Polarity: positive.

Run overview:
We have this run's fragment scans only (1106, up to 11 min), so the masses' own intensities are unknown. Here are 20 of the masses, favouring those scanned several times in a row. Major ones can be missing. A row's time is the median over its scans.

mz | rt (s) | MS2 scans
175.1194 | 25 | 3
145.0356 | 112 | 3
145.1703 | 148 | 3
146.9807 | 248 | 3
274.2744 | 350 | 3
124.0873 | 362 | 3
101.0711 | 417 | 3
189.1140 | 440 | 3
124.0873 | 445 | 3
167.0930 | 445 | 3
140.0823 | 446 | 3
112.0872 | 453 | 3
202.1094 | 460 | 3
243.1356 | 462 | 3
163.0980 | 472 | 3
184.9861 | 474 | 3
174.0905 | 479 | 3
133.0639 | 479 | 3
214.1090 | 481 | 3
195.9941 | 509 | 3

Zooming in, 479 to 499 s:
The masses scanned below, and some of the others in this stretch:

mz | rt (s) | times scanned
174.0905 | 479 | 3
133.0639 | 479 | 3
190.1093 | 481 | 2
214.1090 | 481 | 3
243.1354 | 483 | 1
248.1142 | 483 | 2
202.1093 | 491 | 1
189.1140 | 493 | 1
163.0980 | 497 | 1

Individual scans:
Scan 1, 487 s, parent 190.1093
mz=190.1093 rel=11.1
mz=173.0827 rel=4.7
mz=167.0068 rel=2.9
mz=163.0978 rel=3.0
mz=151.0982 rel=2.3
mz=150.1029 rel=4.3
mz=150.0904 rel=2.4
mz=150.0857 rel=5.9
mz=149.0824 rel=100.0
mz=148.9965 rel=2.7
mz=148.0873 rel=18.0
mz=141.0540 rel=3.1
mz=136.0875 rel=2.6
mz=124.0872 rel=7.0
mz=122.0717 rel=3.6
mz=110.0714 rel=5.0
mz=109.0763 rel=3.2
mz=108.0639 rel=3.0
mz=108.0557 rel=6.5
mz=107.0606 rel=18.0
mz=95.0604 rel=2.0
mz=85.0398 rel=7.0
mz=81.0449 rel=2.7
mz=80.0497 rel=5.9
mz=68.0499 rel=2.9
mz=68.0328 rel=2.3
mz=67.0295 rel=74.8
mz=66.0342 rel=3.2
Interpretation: The ion is C9H12N5+. Estimated probability 0.99.
Peak formulas, by exact mass: 67.0295: C3H3N2+; 80.0497: C5H6N+; 107.0606: C6H7N2+ (C3H5N3 lost); 108.0557: C5H6N3+ (C4H6N2 lost); 110.0714: C5H8N3+ (C4H4N2 lost); 124.0872: C6H10N3+ (C3H2N2 lost); 148.0873: C8H10N3+ (CH2N2 lost); 149.0824: C7H9N4+ (C2H3N lost); 150.1029: C8H12N3+ (CN2 lost); 173.0827: C9H9N4+ (NH3 lost); 190.1093: C9H12N5+ precursor

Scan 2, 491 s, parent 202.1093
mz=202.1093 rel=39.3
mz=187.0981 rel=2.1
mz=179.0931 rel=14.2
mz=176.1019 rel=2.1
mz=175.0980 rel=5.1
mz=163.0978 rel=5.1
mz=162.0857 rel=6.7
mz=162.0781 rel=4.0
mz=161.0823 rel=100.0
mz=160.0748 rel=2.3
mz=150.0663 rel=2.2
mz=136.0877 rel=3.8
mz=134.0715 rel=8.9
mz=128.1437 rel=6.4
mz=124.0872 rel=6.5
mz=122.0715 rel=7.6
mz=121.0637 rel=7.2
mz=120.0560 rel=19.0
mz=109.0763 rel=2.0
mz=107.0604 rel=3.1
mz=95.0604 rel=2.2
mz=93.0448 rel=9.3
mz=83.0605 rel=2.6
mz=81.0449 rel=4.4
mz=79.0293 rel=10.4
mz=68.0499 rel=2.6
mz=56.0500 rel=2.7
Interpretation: The ion is C10H12N5+. Estimated probability 0.99.
Peak formulas, by exact mass: 79.0293: C4H3N2+; 81.0449: C4H5N2+; 93.0448: C5H5N2+; 120.0560: C6H6N3+ (C4H6N2 lost); 122.0715: C6H8N3+ (C4H4N2 lost); 124.0872: C6H10N3+ (C4H2N2 lost); 134.0715: C7H8N3+ (C3H4N2 lost); 161.0823: C8H9N4+ (C2H3N lost); 162.0781: C7H8N5+ (C3H4 lost); 163.0978: C8H11N4+ (C2HN lost); 175.0980: C9H11N4+ (HCN lost); 202.1093: C10H12N5+ precursor

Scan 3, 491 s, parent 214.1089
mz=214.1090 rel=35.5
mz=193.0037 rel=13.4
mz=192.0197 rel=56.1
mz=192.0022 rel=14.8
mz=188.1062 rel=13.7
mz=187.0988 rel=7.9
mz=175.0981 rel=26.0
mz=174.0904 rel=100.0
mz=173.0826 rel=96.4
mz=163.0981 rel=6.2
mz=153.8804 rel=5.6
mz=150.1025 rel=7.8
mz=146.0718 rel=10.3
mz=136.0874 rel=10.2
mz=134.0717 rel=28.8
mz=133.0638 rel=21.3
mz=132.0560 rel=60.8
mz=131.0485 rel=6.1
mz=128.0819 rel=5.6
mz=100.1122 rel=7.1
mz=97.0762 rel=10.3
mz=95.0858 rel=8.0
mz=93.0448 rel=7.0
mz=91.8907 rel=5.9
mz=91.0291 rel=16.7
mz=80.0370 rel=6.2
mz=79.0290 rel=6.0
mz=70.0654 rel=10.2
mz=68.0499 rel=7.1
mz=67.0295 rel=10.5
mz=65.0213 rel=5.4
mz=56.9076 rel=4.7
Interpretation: Tentative composition C11H12N5+. Estimated probability 0.58.
Peak formulas, by exact mass: 67.0295: C3H3N2+; 68.0499: C4H6N+; 70.0654: C4H8N+; 79.0290: C4H3N2+; 91.0291: C5H3N2+; 93.0448: C5H5N2+; 97.0762: C5H9N2+; 132.0560: C7H6N3+ (C4H6N2 lost); 133.0638: C7H7N3+•; 134.0717: C7H8N3+ (C4H4N2 lost); 136.0874: C7H10N3+ (C4H2N2 lost); 146.0718: C8H8N3+ (C3H4N2 lost); 173.0826: C9H9N4+ (C2H3N lost); 174.0904: C9H10N4+•; 175.0981: C9H11N4+ (C2HN lost); 187.0988: C10H11N4+ (HCN lost); 188.1062: C10H12N4+•; 214.1090: C11H12N5+ precursor

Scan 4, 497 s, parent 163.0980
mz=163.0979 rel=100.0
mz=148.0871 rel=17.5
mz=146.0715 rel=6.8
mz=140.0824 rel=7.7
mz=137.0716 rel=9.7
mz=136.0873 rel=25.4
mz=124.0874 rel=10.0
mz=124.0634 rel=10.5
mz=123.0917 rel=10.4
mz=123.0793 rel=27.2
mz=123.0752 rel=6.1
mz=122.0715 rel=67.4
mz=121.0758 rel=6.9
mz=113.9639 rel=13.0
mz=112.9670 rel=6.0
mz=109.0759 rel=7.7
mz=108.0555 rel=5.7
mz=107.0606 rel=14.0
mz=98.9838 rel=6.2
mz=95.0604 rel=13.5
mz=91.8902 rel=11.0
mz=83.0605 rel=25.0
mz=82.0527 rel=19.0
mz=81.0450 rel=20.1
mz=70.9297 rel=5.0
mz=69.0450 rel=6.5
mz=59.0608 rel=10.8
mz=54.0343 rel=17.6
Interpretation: The ion is C8H11N4+. Estimated probability 1.00.
Peak formulas, by exact mass: 54.0343: C3H4N+; 59.0608: C2H7N2+; 69.0450: C3H5N2+ (C5H6N2 lost); 81.0450: C4H5N2+ (C4H6N2 lost); 83.0605: C4H7N2+ (C4H4N2 lost); 95.0604: C5H7N2+ (C3H4N2 lost); 107.0606: C6H7N2+ (C2H4N2 lost); 108.0555: C5H6N3+ (C3H5N lost); 109.0759: C6H9N2+ (C2H2N2 lost); 121.0758: C7H9N2+ (CH2N2 lost); 122.0715: C6H8N3+ (C2H3N lost); 123.0793: C6H9N3+•; 123.0917: C7H11N2+ (CN2 lost); 124.0874: C6H10N3+ (C2HN lost); 136.0873: C7H10N3+ (HCN lost); 146.0715: C8H8N3+ (NH3 lost); 163.0979: C8H11N4+ precursor

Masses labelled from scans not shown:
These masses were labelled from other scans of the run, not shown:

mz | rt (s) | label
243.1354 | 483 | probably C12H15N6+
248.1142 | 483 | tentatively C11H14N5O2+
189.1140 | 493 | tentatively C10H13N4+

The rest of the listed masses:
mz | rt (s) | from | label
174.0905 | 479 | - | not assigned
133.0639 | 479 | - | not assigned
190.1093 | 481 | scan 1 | C9H12N5+
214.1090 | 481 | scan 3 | tentatively C11H12N5+
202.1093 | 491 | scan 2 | C10H12N5+
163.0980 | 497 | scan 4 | C8H11N4+